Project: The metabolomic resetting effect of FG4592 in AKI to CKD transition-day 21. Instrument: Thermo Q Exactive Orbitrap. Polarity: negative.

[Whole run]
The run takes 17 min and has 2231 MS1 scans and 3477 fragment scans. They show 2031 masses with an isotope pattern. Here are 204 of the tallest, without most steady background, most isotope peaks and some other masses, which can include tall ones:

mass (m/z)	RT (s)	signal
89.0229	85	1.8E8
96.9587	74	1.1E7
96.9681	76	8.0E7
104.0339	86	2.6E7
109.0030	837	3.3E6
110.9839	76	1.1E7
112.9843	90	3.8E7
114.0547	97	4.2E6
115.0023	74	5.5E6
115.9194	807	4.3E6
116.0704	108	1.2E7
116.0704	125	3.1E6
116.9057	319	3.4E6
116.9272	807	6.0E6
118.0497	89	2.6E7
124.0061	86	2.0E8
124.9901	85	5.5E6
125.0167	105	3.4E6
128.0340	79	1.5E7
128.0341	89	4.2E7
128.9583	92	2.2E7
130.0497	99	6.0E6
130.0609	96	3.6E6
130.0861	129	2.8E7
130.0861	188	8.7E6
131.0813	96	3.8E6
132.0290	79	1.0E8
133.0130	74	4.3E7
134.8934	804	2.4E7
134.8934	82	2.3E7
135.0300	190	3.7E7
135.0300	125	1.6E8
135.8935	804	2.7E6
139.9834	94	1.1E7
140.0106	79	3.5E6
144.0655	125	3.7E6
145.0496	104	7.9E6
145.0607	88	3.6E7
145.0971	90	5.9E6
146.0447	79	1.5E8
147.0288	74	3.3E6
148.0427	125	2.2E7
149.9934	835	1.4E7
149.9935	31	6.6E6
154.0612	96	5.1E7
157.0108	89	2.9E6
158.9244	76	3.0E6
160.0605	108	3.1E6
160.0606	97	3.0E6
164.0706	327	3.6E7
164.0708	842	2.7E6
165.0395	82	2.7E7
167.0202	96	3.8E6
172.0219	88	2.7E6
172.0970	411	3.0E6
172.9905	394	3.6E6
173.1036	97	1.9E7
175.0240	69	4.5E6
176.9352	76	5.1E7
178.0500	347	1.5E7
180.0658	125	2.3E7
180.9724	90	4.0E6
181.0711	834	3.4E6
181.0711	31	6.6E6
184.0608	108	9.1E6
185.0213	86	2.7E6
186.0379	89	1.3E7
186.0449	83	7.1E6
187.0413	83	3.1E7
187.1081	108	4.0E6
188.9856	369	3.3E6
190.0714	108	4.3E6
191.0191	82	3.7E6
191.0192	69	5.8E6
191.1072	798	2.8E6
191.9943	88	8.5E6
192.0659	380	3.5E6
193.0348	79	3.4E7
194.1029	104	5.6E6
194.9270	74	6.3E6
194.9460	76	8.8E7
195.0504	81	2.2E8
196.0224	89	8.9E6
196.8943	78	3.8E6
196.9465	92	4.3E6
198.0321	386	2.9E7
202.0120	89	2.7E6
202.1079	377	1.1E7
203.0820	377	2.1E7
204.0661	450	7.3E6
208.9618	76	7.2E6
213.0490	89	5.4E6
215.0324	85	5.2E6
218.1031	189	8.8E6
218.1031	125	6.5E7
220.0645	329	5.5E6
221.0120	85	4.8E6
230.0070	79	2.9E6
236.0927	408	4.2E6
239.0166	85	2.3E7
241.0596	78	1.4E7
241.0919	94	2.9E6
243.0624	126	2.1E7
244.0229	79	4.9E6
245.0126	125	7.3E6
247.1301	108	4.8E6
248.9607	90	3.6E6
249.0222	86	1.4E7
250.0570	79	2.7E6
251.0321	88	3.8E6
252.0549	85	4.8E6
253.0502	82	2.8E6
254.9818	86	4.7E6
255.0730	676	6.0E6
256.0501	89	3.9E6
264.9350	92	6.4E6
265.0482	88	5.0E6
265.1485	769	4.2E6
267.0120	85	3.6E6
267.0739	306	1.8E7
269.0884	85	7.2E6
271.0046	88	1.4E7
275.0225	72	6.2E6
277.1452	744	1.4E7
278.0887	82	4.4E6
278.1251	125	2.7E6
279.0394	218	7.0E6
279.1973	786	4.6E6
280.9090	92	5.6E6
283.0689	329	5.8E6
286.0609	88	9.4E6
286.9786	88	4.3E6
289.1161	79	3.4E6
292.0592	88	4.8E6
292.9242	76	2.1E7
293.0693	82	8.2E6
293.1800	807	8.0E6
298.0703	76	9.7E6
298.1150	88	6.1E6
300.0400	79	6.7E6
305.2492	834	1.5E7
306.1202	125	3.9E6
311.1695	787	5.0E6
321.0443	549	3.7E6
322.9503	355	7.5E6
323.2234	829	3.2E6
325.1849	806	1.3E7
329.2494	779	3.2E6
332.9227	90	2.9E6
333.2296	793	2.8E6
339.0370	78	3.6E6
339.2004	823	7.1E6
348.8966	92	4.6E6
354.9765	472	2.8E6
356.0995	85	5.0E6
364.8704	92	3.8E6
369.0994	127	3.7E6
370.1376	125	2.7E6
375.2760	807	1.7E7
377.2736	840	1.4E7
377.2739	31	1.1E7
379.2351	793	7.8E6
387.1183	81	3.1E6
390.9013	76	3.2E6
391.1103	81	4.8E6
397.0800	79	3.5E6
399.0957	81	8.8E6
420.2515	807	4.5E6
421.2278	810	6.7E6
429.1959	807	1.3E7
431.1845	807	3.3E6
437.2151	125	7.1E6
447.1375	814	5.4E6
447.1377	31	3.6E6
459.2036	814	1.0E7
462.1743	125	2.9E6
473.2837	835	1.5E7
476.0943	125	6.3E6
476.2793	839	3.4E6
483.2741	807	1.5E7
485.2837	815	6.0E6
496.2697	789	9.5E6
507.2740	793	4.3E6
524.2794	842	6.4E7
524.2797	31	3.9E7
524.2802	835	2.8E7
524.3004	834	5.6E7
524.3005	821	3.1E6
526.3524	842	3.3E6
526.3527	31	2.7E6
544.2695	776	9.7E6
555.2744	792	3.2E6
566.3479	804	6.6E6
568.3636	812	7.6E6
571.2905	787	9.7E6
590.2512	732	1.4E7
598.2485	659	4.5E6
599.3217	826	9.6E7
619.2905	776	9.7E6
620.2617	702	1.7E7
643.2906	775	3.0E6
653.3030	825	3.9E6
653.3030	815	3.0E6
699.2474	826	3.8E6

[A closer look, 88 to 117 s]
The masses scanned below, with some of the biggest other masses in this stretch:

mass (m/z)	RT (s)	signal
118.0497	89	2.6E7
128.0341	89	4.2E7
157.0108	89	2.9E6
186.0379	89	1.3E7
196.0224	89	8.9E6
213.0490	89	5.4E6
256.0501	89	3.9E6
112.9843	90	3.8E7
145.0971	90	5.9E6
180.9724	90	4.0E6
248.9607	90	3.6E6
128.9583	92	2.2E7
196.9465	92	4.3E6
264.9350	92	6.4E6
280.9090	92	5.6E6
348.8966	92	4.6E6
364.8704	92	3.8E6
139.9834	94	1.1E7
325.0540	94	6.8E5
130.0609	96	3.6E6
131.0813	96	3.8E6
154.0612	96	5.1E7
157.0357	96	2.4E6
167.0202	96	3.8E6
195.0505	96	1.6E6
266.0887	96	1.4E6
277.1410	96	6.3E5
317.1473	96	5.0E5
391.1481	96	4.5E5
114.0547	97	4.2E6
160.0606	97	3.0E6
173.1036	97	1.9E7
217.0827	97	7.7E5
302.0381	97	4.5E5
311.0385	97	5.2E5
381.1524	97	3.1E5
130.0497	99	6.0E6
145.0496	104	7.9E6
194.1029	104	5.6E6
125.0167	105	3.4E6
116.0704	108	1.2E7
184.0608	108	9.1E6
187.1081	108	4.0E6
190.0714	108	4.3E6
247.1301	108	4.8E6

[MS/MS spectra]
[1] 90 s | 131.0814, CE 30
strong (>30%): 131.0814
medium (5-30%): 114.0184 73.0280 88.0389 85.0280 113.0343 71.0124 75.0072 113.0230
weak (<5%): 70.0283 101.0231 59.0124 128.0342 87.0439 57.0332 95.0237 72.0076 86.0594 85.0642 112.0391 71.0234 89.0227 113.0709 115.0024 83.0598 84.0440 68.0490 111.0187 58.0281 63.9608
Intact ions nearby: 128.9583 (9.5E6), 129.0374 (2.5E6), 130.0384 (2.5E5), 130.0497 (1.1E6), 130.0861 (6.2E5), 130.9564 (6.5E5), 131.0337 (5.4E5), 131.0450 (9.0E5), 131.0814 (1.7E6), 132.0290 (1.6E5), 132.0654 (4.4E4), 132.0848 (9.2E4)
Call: Peaks explained: 88.0389 C3H6NO2-, 73.0280 C3H5O2-. C5H11N2O2-; most likely C5H12N2O2 as [M-H]-. No structure assigned. The spectrum may be mixed.
Chance of each structure for C5H12N2O2 [M-H]-:
  2-(1-aminoethylamino)propanoic acid, CC(N)NC(C)C(=O)O, p=17%
  none of these, p=83%

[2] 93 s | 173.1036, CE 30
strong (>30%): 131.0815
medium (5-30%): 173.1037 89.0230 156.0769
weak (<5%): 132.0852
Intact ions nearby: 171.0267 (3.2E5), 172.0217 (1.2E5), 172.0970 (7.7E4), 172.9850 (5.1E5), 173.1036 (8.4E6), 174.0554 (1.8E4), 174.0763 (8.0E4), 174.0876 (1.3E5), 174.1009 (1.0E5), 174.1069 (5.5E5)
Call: Assigned ions: 156.0769 C6H10N3O2-, 131.0815 C5H11N2O2-. Ion formula C6H13N4O2-; adduct and structure open.

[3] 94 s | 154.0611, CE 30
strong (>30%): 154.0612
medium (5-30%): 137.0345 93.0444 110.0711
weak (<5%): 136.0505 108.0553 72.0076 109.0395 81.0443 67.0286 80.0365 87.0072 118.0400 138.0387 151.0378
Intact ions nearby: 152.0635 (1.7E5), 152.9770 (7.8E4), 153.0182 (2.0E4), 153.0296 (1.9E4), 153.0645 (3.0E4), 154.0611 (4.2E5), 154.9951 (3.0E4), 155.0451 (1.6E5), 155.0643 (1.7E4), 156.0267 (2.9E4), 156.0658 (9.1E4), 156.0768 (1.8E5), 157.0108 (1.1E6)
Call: Fragments: 137.0345 C6H5N2O2-, 93.0444 C5H5N2-. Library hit: histidine; C6H9N3O2; [M-H]-; NC(Cc1c[nH]cn1)C(=O)O.

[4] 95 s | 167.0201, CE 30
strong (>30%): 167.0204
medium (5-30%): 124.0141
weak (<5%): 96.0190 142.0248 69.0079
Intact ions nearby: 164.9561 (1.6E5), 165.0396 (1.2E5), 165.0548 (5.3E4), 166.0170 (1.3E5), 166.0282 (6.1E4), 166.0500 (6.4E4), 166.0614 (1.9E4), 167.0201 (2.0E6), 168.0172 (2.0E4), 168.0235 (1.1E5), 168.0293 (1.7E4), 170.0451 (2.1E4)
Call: Assigned product ions: 124.0141 C4H2N3O2-, 96.0190 C3H2N3O-. Putatively Uric acid (C5H4N4O3, [M-H]-): O=c1[nH]c(=O)c2[nH]c(=O)[nH]c2[nH]1

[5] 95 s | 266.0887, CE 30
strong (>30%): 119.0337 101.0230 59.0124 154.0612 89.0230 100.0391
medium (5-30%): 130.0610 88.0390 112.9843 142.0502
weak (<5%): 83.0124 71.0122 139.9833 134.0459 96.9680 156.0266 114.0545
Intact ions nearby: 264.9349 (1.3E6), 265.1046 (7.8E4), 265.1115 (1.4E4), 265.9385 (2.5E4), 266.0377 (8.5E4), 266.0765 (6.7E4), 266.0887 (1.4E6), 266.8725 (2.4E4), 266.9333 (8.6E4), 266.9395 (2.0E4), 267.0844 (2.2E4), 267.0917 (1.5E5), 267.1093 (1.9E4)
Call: Peaks explained: 119.0337 C4H7O4-, 101.0230 C4H5O3-, 89.0230 C3H5O3-, 59.0124 C2H3O2-. Formula C8H15NO6, ion [M+HCOO]-. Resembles N-acetylglucosamine (CC(=O)NC1C(O)OC(CO)C(O)C1O) but not peak for peak; possibly an isomer. The isomer N-Acetyl-D-Mannosamine (CC(O)=NC(C=O)C(O)C(O)C(O)CO) fits about as well.

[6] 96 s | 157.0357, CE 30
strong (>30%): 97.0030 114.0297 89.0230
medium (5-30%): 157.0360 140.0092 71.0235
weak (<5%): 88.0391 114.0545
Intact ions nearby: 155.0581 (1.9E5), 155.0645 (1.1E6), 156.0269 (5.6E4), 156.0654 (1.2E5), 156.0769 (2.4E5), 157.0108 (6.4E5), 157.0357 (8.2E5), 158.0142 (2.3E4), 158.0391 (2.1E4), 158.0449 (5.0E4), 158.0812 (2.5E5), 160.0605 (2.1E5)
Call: The precursor loses H3N (ammonia) to 140.0092, CHNO (isocyanic acid) to 114.0297. [M-H]-, C4H6N4O3, NC(=O)NC1NC(=O)NC1=O, Allantoin [level 2]

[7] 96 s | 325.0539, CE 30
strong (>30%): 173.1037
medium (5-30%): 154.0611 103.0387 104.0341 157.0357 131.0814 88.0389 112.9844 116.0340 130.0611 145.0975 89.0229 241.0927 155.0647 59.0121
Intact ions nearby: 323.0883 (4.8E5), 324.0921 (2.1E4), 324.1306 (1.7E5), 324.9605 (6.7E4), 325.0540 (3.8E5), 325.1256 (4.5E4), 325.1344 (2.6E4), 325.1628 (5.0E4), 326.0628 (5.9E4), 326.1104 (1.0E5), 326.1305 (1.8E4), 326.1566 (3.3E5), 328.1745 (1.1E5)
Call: By mass alone: 116.0340 C4H6NO3-, 104.0341 C3H6NO3-, 103.0387 C4H7O3-, 89.0229 C3H5O3-, 88.0389 C3H6NO2-. No confident formula. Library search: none.

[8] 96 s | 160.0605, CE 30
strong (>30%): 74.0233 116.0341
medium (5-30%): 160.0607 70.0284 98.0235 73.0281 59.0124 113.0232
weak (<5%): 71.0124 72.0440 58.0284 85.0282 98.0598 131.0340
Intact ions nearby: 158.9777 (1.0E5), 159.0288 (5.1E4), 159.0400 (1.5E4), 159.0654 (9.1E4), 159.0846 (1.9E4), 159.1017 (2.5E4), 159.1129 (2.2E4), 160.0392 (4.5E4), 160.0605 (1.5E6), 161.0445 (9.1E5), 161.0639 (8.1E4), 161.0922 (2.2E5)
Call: Diagnostic: 74.0233 glycinate. [M-H]- of C6H11NO4; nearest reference CC(O)=NC(C(=O)O)C(C)O, or a close isomer.

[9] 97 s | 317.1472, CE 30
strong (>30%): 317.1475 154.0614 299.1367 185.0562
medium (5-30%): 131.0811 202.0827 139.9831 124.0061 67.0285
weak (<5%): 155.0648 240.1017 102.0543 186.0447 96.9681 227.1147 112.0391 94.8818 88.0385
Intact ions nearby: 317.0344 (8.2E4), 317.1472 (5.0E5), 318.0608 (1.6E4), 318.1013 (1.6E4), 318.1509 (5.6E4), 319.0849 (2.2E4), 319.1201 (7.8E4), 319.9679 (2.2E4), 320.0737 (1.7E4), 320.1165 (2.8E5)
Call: Mass differences fit H2O to 299.1367. Ranked ion formulas (unconfirmed): C10H26N2O7P-, score 0.56. If C10H26N2O7P-: fragments: 299.1367 C10H24N2O6P-, 202.0827 C5H17NO5P-, 154.0614 C4H13NO3P-, 131.0811 C5H11N2O2-. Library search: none.

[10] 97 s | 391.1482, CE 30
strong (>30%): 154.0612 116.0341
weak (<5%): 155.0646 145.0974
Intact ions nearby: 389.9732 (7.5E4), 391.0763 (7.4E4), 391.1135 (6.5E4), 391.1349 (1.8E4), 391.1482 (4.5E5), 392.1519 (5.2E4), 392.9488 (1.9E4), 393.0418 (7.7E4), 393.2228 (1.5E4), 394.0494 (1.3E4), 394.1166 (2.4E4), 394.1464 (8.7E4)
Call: By mass alone: 116.0341 C4H6NO3-. Ranked ion formulas (unconfirmed): C19H23N2O7-, score 0.30. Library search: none.

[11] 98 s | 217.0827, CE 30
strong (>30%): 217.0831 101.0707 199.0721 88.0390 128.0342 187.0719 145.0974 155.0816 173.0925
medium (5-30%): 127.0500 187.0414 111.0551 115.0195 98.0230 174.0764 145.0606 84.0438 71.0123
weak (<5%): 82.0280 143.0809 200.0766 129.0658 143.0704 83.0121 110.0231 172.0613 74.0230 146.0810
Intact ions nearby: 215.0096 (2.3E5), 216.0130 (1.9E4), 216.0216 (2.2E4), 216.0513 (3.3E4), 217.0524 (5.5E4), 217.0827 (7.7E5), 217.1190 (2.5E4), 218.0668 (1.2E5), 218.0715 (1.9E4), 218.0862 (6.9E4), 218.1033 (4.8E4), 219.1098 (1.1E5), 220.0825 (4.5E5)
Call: Assigned product ions: 199.0721 C8H11N2O4-, 187.0719 C7H11N2O4-, 145.0974 C6H13N2O2-, 128.0342 C5H6NO3-, 101.0707 C4H9N2O-, 88.0390 C3H6NO2-. Ion formula C8H13N2O5-; adduct and structure open. Class: Carboxylic acids and derivatives.

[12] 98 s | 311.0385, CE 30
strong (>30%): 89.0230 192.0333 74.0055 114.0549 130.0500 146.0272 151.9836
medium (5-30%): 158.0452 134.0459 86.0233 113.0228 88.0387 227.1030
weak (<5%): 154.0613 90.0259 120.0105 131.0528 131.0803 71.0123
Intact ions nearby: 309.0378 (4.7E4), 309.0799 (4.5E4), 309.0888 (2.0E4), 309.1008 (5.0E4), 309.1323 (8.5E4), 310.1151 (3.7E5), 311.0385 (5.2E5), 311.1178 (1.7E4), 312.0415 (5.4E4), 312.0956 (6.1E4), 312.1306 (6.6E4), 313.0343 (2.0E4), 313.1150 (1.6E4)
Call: Assigned product ions: 192.0333 C6H10NO4S-, 89.0230 C3H5O3-. Ion formula C9H15N2O6S2-; adduct and structure open.

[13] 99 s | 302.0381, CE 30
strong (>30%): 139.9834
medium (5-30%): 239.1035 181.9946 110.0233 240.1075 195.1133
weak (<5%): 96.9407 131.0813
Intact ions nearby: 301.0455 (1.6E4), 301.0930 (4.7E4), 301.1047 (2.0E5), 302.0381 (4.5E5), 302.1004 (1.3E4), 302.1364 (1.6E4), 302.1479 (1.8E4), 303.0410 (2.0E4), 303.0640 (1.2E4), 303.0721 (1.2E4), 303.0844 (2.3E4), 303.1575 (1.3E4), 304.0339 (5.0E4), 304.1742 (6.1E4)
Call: Mass differences fit C6H10O5 to 139.9834. No confident formula. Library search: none.

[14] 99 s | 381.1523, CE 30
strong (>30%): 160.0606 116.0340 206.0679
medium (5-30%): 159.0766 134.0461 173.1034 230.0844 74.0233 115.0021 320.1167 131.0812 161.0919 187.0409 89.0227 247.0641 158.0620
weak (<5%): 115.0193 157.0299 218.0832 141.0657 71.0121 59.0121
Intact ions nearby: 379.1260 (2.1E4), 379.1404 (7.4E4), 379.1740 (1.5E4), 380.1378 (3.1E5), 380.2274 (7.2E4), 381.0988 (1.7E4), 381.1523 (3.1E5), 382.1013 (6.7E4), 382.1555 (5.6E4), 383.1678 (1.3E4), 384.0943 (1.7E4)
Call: By mass alone: 116.0340 C4H6NO3-, 115.0021 C4H3O4-, 89.0227 C3H5O3-, 74.0233 C2H4NO2-. No confident formula. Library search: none.

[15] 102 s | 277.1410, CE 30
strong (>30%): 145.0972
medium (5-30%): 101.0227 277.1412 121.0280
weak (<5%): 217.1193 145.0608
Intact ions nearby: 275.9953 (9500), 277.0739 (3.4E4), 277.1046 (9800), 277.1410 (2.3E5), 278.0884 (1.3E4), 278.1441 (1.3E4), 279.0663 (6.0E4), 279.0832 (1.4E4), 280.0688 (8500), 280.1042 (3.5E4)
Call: Mass differences fit C5H8O4 to 145.0972. Fragments: 121.0280 C7H5O2-, 101.0227 C4H5O3-. Tentative composition C16H21O4-. Some main peaks are unassigned, so the spectrum may be mixed.

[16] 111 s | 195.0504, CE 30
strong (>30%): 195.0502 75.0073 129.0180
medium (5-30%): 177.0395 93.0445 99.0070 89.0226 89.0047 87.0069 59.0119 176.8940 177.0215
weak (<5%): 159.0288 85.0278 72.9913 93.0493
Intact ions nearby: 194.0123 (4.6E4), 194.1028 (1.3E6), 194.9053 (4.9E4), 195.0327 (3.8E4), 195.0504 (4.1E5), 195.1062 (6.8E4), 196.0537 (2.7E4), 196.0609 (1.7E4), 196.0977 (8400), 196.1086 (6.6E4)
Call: Assigned ions: 177.0395 C6H9O6-, 129.0180 C5H5O4-, 99.0070 C4H3O3-, 75.0073 C2H3O3-. C6H12O7, [M-H]-: Gluconic acid or an isomer (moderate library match). O=C(O)C(O)C(O)C(O)C(O)CO Stereochemistry is not determined.

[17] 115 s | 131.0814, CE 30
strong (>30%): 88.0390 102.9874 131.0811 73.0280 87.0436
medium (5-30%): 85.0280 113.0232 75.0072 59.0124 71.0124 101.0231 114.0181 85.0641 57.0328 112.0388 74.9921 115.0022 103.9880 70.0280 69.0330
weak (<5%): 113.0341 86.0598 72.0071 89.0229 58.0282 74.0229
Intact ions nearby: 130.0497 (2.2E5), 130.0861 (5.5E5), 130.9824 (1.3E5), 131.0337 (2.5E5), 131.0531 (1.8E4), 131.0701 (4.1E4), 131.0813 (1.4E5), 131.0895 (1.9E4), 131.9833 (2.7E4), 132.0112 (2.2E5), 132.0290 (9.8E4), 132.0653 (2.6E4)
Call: This mass peaks at the same time as that of scan 2, whose fragments include this mass, so it may be a piece broken off in the ion source. Going by this scan only: C5H11N2O2-; most likely C5H12N2O2 as [M-H]-. No structure assigned.
Chance of each structure for C5H12N2O2 [M-H]-:
  2-(1-aminoethylamino)propanoic acid, CC(N)NC(C)C(=O)O, p=18%
  none of these, p=82%

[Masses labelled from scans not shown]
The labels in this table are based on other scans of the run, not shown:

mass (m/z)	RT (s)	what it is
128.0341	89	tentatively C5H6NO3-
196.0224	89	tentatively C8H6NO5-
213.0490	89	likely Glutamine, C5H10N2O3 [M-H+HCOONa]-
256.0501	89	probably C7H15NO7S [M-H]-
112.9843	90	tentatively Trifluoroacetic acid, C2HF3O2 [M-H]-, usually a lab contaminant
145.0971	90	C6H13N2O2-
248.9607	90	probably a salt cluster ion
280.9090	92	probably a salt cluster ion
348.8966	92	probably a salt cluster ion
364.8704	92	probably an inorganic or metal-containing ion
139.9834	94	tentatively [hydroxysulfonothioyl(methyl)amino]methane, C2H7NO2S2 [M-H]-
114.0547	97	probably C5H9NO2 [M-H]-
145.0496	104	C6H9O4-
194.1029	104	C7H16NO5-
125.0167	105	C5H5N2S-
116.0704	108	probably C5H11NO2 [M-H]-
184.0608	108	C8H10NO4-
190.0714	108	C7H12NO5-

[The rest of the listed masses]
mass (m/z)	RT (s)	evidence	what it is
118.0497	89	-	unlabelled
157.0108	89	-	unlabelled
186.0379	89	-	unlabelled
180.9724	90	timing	probably [M-H+HCOONa]- of the molecule that gives 112.9843 (tentatively Trifluoroacetic acid), usually a lab contaminant
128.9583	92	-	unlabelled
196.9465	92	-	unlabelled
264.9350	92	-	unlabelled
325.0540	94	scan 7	unlabelled
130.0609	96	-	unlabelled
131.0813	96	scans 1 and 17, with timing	C5H11N2O2-, probably an in-source fragment of the molecule that gives 173.1036 (C6H13N4O2-)
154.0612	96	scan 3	putatively histidine, C6H9N3O2 [M-H]-
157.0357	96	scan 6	putatively Allantoin, C4H6N4O3 [M-H]-
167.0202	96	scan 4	putatively Uric acid, C5H4N4O3 [M-H]-
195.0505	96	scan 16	tentatively Gluconic acid or an isomer, C6H12O7 [M-H]-
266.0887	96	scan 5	tentatively N-acetylglucosamine or an isomer, C8H15NO6 [M+HCOO]-
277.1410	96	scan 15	tentatively C16H21O4- (the spectrum may be mixed)
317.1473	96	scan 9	unlabelled
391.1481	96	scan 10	unlabelled
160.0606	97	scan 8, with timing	tentatively CC(O)=NC(C(=O)O)C(C)O or an isomer, C6H11NO4 [M-H]-, though it may just be [M+HCOO]- of the molecule that gives 114.0547 (C5H9NO2)
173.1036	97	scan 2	C6H13N4O2-
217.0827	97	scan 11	C8H13N2O5-
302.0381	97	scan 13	unlabelled
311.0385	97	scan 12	C9H15N2O6S2-
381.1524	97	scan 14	unlabelled
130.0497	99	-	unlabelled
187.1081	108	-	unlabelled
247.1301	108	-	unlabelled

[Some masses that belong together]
- At 90 s, 2 masses probably come from one molecule, tentatively Trifluoroacetic acid (C2HF3O2), usually a lab contaminant: 112.9843 [M-H]- and 180.9724 [M-H+HCOONa]-.